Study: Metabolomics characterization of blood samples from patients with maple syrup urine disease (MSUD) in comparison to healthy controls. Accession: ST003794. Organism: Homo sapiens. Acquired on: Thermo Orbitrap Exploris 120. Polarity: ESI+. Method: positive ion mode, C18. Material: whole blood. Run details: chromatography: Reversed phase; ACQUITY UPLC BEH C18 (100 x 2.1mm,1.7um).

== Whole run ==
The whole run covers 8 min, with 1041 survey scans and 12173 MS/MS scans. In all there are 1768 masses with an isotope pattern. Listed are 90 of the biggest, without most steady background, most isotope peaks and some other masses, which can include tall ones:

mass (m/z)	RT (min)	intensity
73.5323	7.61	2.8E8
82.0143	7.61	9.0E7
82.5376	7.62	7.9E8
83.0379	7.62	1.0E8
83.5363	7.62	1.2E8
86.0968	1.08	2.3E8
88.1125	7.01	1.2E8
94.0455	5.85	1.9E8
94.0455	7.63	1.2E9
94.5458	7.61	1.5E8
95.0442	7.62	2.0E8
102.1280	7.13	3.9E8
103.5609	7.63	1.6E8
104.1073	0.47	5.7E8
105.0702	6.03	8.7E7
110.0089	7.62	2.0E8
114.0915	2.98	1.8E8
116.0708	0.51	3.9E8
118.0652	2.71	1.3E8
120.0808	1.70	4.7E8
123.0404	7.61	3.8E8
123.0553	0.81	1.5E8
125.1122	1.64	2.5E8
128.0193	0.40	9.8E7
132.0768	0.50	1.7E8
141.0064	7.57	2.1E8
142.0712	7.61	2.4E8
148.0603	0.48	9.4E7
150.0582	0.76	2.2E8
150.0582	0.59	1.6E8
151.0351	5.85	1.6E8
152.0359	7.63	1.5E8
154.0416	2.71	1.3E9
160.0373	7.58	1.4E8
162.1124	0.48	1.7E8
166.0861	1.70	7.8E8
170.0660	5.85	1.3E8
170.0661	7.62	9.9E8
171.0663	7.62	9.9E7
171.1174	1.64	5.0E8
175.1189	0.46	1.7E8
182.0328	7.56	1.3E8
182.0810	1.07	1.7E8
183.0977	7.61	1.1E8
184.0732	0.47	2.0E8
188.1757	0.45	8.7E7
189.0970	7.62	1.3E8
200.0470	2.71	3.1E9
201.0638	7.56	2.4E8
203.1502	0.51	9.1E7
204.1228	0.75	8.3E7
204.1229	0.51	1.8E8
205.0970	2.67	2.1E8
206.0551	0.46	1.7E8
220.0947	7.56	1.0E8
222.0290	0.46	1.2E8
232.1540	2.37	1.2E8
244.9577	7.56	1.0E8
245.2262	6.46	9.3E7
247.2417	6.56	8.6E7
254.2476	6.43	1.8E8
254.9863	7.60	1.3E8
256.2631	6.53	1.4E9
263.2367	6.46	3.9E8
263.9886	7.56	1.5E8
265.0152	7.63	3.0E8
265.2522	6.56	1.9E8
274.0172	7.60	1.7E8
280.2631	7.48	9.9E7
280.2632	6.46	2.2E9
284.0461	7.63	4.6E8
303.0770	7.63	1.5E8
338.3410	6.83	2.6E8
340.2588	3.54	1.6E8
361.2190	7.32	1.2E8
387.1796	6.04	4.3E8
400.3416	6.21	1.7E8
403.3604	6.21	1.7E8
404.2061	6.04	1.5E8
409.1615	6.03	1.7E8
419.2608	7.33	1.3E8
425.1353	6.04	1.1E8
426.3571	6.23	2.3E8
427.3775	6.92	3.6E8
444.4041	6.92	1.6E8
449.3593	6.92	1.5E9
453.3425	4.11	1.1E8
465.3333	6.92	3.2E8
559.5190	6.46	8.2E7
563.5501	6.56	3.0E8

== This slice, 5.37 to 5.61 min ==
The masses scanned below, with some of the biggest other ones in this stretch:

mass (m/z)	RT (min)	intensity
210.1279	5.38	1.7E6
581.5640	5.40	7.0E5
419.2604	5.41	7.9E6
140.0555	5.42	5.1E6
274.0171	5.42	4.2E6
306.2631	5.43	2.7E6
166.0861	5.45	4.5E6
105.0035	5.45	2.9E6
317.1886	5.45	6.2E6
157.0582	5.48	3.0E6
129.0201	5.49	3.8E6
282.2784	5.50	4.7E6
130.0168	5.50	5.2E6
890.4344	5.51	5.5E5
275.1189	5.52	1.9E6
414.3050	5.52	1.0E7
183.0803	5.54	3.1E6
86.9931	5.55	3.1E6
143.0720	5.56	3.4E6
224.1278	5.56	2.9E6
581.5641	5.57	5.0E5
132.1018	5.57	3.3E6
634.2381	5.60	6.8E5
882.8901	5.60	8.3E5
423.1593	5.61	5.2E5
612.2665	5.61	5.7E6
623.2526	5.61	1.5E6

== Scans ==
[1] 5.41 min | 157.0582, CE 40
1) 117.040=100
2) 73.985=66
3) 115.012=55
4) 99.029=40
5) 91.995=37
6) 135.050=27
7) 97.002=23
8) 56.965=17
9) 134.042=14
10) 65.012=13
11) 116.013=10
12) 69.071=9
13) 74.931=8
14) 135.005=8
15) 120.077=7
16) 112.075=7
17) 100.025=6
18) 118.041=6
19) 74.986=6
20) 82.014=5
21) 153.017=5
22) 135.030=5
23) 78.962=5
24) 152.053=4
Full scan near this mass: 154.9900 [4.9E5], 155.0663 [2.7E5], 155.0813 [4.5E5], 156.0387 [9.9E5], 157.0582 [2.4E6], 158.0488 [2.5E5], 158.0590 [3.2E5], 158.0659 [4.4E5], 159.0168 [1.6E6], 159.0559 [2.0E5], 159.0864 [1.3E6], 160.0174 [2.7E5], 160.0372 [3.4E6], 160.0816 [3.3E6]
Likely magnesium adduct ion: MgC5H11NO3+.

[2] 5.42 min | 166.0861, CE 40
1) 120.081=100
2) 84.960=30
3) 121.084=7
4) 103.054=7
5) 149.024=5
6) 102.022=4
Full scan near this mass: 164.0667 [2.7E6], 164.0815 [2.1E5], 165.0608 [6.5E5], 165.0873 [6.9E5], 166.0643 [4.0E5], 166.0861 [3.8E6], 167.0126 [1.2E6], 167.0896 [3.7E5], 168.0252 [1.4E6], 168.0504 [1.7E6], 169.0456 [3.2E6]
Likely Phenylalanine, NC(Cc1ccccc1)C(=O)O (C9H11NO2, [M+H]+).
Annotated peaks:
103.054 = C8H7+
120.081 = C8H10N+ phenylalanine immonium
Structure candidates for C9H11NO2 [M+H]+, most likely first:
Phenylalanine, NC(Cc1ccccc1)C(=O)O, p=0.83
something else, p=0.17

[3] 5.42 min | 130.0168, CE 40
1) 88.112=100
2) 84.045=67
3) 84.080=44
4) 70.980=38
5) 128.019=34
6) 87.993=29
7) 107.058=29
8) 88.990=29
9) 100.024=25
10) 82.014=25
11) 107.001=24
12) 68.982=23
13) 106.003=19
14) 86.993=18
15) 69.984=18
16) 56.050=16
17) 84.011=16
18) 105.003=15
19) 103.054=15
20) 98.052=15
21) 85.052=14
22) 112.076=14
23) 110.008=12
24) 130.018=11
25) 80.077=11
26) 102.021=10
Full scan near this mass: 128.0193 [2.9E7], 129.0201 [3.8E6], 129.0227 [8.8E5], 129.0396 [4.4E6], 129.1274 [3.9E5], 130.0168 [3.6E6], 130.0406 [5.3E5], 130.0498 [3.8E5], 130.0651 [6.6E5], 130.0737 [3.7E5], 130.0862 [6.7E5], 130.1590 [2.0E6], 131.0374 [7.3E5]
No confident match or formula. The spectrum may be mixed.

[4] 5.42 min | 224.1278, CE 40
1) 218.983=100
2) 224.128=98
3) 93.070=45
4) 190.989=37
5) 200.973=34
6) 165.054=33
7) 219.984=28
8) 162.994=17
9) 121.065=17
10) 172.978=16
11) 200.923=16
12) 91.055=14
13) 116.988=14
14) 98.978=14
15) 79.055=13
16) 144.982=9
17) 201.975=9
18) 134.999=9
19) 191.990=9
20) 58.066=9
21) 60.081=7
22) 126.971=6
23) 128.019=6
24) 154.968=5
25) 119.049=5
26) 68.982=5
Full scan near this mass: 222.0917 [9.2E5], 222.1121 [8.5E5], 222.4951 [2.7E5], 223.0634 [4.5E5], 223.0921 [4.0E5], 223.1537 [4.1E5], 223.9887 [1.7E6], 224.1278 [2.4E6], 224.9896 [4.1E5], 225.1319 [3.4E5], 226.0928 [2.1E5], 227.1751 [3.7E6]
Best ion formula, uncertain: C12H18NO3+. Some main peaks are unassigned, so the spectrum may be mixed.

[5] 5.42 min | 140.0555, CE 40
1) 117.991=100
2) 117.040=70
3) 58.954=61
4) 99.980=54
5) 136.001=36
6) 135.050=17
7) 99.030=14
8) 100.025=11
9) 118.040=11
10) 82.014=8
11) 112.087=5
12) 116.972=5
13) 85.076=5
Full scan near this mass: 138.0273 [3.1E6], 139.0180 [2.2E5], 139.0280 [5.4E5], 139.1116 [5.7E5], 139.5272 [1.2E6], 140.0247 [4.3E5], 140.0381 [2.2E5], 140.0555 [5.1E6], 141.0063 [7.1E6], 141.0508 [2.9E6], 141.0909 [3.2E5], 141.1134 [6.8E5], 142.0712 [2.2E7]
Likely magnesium adduct ion: MgC5H10NO2+.

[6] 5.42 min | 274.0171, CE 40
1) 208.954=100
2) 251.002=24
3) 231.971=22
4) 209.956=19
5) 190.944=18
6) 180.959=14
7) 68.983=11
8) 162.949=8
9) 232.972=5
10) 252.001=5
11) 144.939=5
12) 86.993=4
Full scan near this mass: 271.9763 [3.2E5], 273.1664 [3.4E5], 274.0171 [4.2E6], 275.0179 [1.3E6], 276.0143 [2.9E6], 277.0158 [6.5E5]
Reads as inorganic or metal-containing ion.

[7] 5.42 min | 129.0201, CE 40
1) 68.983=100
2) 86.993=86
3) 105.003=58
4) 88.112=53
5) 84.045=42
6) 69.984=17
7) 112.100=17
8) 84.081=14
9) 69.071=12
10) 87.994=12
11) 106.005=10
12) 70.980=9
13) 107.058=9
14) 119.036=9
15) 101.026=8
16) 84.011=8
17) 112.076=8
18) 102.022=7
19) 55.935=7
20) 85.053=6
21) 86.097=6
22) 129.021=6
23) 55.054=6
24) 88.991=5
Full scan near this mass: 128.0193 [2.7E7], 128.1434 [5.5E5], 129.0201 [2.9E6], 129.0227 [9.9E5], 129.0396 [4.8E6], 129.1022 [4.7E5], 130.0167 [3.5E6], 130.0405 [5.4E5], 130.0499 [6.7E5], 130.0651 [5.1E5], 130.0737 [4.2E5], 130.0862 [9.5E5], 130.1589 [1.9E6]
Unassigned. The spectrum may be mixed.

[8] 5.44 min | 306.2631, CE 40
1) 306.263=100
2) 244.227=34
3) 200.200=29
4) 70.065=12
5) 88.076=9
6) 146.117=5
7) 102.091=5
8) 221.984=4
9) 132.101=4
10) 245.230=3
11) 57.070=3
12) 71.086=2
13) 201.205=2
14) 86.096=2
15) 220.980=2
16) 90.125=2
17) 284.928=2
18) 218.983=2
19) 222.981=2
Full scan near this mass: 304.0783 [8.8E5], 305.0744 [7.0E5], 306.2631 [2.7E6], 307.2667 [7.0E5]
Tentatively 2-[2-[2-(2-hydroxyethoxy)ethyl-octylamino]ethoxy]ethanol, CCCCCCCCN(CCOCCO)CCOCCO (C16H35NO4, [M+H]+).
Annotated peaks:
57.070 = C4H9+
70.065 = C4H8N+
71.086 = C5H11+
86.096 = C5H12N+
88.076 = C4H10NO+
102.091 = C5H12NO+
132.101 = C6H14NO2+
146.117 = C7H16NO2+
244.227 = C14H30NO2+
306.263 = C16H36NO4+ (precursor)
Structure candidates for C16H35NO4 [M+H]+, most likely first:
2-[2-[2-(2-hydroxyethoxy)ethyl-octylamino]ethoxy]ethanol, CCCCCCCCN(CCOCCO)CCOCCO, p=0.58
something else, p=0.42

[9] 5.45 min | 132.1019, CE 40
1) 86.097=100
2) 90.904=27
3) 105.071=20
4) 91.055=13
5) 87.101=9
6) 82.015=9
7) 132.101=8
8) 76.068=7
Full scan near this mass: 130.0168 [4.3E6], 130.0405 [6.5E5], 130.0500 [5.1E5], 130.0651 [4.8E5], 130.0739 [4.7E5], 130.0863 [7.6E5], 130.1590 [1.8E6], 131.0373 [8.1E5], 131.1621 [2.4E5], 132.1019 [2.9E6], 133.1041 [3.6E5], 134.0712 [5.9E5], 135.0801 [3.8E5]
C6H14NO2+; most likely C6H13NO2 as [M+H]+. No structure assigned. Class: Carboxylic acids and derivatives. A better scan would help confirm this.
Annotated peaks:
86.097 = C5H12N+
132.101 = C6H14NO2+ (precursor)
Structure candidates for C6H13NO2 [M+H]+, most likely first:
Leucine, CC(C)CC(N)C(=O)O, p=0.25
Isoleucine, CCC(C)C(N)C(=O)O, p=0.04
something else, p=0.71

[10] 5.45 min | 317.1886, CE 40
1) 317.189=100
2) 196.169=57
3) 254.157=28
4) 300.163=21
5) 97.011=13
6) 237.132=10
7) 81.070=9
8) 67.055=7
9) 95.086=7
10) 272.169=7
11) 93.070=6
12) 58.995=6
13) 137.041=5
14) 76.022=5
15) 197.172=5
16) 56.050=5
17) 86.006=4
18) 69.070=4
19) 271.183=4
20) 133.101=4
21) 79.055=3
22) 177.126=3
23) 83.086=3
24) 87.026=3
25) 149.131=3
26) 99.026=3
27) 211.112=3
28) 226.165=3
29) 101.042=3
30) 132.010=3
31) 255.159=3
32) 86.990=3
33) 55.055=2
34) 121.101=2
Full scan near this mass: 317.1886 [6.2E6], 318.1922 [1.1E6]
Best ion formula, uncertain: C15H29N2O3S+.
Annotated peaks:
55.055 = C4H7+
56.050 = C3H6N+
58.995 = C2H3S+
67.055 = C5H7+
69.070 = C5H9+
76.022 = C2H6NS+
79.055 = C6H7+
81.070 = C6H9+
83.086 = C6H11+
86.006 = C3H4NS+
86.990 = C3H3OS+
87.026 = C4H7S+
93.070 = C7H9+
95.086 = C7H11+
97.011 = C5H5S+
99.026 = C5H7S+
101.042 = C5H9S+
121.101 = C9H13+
133.101 = C10H13+
137.041 = C8H9S+
196.169 = C12H22NO+
211.112 = C7H19N2O3S+
237.132 = C14H21OS+
254.157 = C14H24NOS+
300.163 = C15H26NO3S+
317.189 = C15H29N2O3S+ (precursor)

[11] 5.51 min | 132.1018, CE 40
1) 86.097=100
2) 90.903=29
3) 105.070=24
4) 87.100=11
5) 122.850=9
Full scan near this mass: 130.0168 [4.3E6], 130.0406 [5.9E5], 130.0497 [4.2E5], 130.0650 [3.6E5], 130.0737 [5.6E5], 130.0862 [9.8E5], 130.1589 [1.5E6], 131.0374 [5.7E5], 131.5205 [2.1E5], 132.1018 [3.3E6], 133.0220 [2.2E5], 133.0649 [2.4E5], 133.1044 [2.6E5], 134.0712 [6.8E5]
C6H14NO2+; most likely C6H13NO2 as [M+H]+. No structure assigned. Class: Carboxylic acids and derivatives.
Annotated peaks:
86.097 = C5H12N+
Structure candidates for C6H13NO2 [M+H]+, most likely first:
Leucine, CC(C)CC(N)C(=O)O, p=0.27
Isoleucine, CCC(C)C(N)C(=O)O, p=0.04
something else, p=0.69

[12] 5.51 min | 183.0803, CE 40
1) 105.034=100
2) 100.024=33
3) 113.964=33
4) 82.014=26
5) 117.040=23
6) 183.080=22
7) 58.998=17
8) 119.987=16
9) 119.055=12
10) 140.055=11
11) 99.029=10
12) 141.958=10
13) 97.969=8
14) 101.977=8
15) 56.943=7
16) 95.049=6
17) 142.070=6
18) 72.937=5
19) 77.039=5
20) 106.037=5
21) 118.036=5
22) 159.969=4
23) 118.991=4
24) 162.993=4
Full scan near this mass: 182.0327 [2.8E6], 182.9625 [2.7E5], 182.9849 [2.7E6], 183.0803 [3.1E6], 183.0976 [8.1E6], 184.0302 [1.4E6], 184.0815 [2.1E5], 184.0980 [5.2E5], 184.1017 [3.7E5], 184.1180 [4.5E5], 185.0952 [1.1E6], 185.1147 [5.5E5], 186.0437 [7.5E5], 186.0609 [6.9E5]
Likely Benzophenone, O=C(c1ccccc1)c1ccccc1 (C13H10O, [M+H]+). Some main peaks are unassigned, so the spectrum may be mixed. The spectrum may be mixed.

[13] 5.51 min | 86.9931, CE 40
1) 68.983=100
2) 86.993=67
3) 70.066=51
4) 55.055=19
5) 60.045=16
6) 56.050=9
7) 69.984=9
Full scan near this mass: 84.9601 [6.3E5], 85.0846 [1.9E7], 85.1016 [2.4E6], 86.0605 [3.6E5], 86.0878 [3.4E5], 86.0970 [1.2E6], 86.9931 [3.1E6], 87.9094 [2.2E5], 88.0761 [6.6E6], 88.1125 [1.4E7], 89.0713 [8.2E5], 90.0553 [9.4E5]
Neutral losses: H2O to 68.983.

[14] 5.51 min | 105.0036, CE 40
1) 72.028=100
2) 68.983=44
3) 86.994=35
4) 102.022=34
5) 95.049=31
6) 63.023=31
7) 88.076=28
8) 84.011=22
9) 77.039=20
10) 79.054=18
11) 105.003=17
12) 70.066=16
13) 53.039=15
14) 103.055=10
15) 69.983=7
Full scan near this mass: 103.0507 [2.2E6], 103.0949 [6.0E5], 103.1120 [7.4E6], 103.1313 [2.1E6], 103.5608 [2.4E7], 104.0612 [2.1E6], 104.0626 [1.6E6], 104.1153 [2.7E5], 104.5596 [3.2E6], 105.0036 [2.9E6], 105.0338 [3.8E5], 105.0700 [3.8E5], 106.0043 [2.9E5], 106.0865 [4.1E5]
Neutral losses: H2O to 86.994, 2 H2O to 68.983. The spectrum may be mixed.

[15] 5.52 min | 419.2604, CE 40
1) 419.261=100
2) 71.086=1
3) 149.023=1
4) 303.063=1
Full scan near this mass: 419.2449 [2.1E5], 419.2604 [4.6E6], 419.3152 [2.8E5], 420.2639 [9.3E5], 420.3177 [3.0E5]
Best ion formula, uncertain: C19H40NaO8+. Another ion of the same compound would help confirm this.

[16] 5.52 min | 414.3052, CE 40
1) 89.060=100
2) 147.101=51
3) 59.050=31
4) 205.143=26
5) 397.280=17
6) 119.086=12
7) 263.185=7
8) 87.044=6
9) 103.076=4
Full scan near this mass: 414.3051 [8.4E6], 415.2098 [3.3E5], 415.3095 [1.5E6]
C19H44NO8+; most likely C19H40O8 as [M+NH4]+. No structure assigned.
Annotated peaks:
59.050 = C3H7O+
87.044 = C4H7O2+
89.060 = C4H9O2+
103.076 = C5H11O2+
119.086 = C9H11+
147.101 = C7H15O3+
205.143 = C10H21O4+
397.280 = C19H41O8+

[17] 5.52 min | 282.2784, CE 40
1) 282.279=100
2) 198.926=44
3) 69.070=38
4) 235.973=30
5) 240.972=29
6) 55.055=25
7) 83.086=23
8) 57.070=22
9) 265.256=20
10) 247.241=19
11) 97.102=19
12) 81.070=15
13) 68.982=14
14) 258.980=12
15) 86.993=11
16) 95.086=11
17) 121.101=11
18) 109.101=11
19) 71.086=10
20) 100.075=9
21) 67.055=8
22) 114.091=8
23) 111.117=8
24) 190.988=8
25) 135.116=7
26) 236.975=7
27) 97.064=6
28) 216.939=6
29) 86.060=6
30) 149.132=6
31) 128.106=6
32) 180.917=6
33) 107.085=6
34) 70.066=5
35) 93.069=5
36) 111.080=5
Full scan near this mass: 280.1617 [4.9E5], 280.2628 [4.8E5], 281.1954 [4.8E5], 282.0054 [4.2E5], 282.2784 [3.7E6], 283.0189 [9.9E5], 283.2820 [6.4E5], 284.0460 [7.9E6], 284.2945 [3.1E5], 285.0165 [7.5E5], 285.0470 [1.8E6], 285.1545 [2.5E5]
The ion is C18H36NO+.
Annotated peaks:
55.055 = C4H7+
57.070 = C4H9+
67.055 = C5H7+
69.070 = C5H9+
70.066 = C4H8N+
71.086 = C5H11+
81.070 = C6H9+
83.086 = C6H11+
86.060 = C4H8NO+
93.069 = C7H9+
95.086 = C7H11+
97.064 = C6H9O+
97.102 = C7H13+
100.075 = C5H10NO+
107.085 = C8H11+
109.101 = C8H13+
111.080 = C7H11O+
111.117 = C8H15+
114.091 = C6H12NO+
121.101 = C9H13+
128.106 = C7H14NO+
149.132 = C11H17+
282.279 = C18H36NO+ (precursor)

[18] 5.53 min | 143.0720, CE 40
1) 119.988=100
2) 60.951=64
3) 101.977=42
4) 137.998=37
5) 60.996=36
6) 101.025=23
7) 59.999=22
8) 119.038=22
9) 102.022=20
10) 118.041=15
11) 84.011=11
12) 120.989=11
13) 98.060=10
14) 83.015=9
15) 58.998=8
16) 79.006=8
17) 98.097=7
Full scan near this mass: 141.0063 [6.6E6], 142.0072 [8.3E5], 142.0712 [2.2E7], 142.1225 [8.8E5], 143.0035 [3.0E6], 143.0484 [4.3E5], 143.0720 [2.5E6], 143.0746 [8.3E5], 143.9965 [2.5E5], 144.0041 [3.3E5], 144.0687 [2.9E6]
Unassigned. The spectrum may be mixed.

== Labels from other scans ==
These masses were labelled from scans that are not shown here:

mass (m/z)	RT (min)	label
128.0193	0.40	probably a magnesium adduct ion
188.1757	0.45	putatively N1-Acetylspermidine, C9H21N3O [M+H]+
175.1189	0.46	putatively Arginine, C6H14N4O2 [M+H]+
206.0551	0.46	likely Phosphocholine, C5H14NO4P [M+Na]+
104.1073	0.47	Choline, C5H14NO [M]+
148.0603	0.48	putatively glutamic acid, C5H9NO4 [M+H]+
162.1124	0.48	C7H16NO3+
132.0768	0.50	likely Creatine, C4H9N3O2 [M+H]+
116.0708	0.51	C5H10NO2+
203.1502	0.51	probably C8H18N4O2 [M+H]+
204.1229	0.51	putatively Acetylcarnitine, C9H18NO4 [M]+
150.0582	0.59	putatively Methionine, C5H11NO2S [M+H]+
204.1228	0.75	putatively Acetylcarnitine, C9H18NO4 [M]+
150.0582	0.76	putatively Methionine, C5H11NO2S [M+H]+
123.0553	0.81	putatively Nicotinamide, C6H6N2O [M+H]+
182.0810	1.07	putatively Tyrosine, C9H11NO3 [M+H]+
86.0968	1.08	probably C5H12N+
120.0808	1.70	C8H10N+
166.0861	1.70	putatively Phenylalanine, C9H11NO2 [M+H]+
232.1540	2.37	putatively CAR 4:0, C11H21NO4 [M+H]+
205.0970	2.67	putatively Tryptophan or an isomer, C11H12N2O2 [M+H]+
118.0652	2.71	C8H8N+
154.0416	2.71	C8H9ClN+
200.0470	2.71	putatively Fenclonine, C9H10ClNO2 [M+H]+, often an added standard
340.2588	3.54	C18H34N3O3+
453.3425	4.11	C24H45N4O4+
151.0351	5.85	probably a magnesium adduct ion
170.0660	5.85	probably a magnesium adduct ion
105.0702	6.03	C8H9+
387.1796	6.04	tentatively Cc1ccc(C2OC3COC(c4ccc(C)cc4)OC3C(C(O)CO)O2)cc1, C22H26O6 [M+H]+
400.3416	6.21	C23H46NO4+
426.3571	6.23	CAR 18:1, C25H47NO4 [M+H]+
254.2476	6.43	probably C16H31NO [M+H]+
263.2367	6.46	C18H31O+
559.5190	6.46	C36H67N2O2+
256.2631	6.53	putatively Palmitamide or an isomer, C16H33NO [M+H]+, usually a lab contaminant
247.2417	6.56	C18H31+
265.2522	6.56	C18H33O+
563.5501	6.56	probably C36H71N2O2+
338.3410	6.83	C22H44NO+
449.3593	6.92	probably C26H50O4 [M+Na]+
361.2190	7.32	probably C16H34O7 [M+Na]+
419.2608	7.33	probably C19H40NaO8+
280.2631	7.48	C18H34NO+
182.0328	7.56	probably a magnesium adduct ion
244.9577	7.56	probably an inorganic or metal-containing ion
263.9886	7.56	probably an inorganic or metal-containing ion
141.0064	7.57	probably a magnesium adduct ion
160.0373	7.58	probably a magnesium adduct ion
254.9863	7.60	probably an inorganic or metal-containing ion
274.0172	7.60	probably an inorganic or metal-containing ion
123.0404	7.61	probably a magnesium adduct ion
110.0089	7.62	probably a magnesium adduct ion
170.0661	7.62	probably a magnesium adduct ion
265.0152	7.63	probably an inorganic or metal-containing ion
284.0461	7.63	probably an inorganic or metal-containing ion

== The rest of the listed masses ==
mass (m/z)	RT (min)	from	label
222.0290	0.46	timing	probably [M+K]+ of the molecule that gives 206.0551 (likely Phosphocholine)
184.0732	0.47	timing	probably [M+H]+ of the molecule that gives 206.0551 (likely Phosphocholine)
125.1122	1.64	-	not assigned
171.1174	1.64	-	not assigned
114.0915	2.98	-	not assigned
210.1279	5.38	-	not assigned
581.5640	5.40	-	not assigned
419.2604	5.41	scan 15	tentatively C19H40NaO8+
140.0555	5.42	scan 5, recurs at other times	probably a magnesium adduct ion (perhaps background, or a peak's tail)
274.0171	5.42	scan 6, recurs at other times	probably an inorganic or metal-containing ion (perhaps background, or a peak's tail)
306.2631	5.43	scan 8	tentatively 2-[2-[2-(2-hydroxyethoxy)ethyl-octylamino]ethoxy]ethanol, C16H35NO4 [M+H]+, usually a lab contaminant
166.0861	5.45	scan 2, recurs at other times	likely Phenylalanine, C9H11NO2 [M+H]+ (perhaps background, or a peak's tail)
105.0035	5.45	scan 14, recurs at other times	not assigned (perhaps background, or a peak's tail)
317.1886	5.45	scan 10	tentatively C15H29N2O3S+
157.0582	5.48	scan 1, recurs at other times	probably a magnesium adduct ion (perhaps background, or a peak's tail)
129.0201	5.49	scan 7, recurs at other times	not assigned (perhaps background, or a peak's tail)
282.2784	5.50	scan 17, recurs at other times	C18H36NO+ (perhaps background, or a peak's tail)
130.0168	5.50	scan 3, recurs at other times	not assigned (perhaps background, or a peak's tail)
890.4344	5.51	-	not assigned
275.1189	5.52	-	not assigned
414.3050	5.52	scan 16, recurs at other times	probably C19H40O8 [M+NH4]+ (perhaps background, or a peak's tail)
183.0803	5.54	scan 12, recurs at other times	likely Benzophenone, C13H10O [M+H]+ (the spectrum may be mixed), usually a lab contaminant (perhaps background, or a peak's tail)
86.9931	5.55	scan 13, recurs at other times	not assigned (perhaps background, or a peak's tail)
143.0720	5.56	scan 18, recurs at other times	not assigned (perhaps background, or a peak's tail)
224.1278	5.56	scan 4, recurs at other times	tentatively C12H18NO3+ (the spectrum may be mixed) (perhaps background, or a peak's tail)
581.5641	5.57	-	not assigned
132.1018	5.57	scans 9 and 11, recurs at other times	probably C6H13NO2 [M+H]+ (perhaps background, or a peak's tail)
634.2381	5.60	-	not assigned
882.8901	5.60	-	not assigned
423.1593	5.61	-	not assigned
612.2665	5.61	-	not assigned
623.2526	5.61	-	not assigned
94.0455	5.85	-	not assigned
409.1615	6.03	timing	probably [M+Na]+ of the molecule that gives 387.1796 (C22H26O6)
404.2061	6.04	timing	probably [M+NH4]+ of the molecule that gives 387.1796 (C22H26O6)
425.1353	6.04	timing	probably [M+K]+ of the molecule that gives 387.1796 (C22H26O6)
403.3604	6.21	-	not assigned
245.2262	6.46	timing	probably [M+H-H2O]+ of the molecule that gives 263.2367 (C18H30O)
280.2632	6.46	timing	probably [M+NH4]+ of the molecule that gives 263.2367 (C18H30O)
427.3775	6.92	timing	probably [M+H]+ of the molecule that gives 449.3593 (C26H50O4)
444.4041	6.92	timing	probably [M+NH4]+ of the molecule that gives 449.3593 (C26H50O4)
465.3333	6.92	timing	probably [M+K]+ of the molecule that gives 449.3593 (C26H50O4)
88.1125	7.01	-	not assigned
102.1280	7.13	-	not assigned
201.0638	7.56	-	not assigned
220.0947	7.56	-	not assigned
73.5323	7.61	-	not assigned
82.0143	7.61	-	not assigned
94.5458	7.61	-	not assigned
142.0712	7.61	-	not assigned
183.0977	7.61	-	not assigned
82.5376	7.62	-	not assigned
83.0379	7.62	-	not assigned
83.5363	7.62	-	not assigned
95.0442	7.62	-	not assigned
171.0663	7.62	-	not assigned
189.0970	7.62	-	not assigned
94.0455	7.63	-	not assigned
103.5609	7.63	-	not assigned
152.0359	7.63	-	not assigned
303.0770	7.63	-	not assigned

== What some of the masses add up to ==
- At 0.46 min, 3 masses probably come from one molecule, likely Phosphocholine (C5H14NO4P): 206.0551 [M+Na]+, 184.0732 [M+H]+ and 222.0290 [M+K]+.
- At 6.04 min, 4 masses probably come from one molecule, tentatively Cc1ccc(C2OC3COC(c4ccc(C)cc4)OC3C(C(O)CO)O2)cc1 (C22H26O6): 387.1796 [M+H]+, 409.1615 [M+Na]+, 404.2061 [M+NH4]+ and 425.1353 [M+K]+.
- At 6.46 min, 3 masses probably come from one molecule, C18H30O: 263.2367 [M+H]+, 280.2632 [M+NH4]+ and 245.2262 [M+H-H2O]+.
- At 6.92 min, 4 masses probably come from one molecule, C26H50O4: 449.3593 [M+Na]+, 427.3775 [M+H]+, 444.4041 [M+NH4]+ and 465.3333 [M+K]+.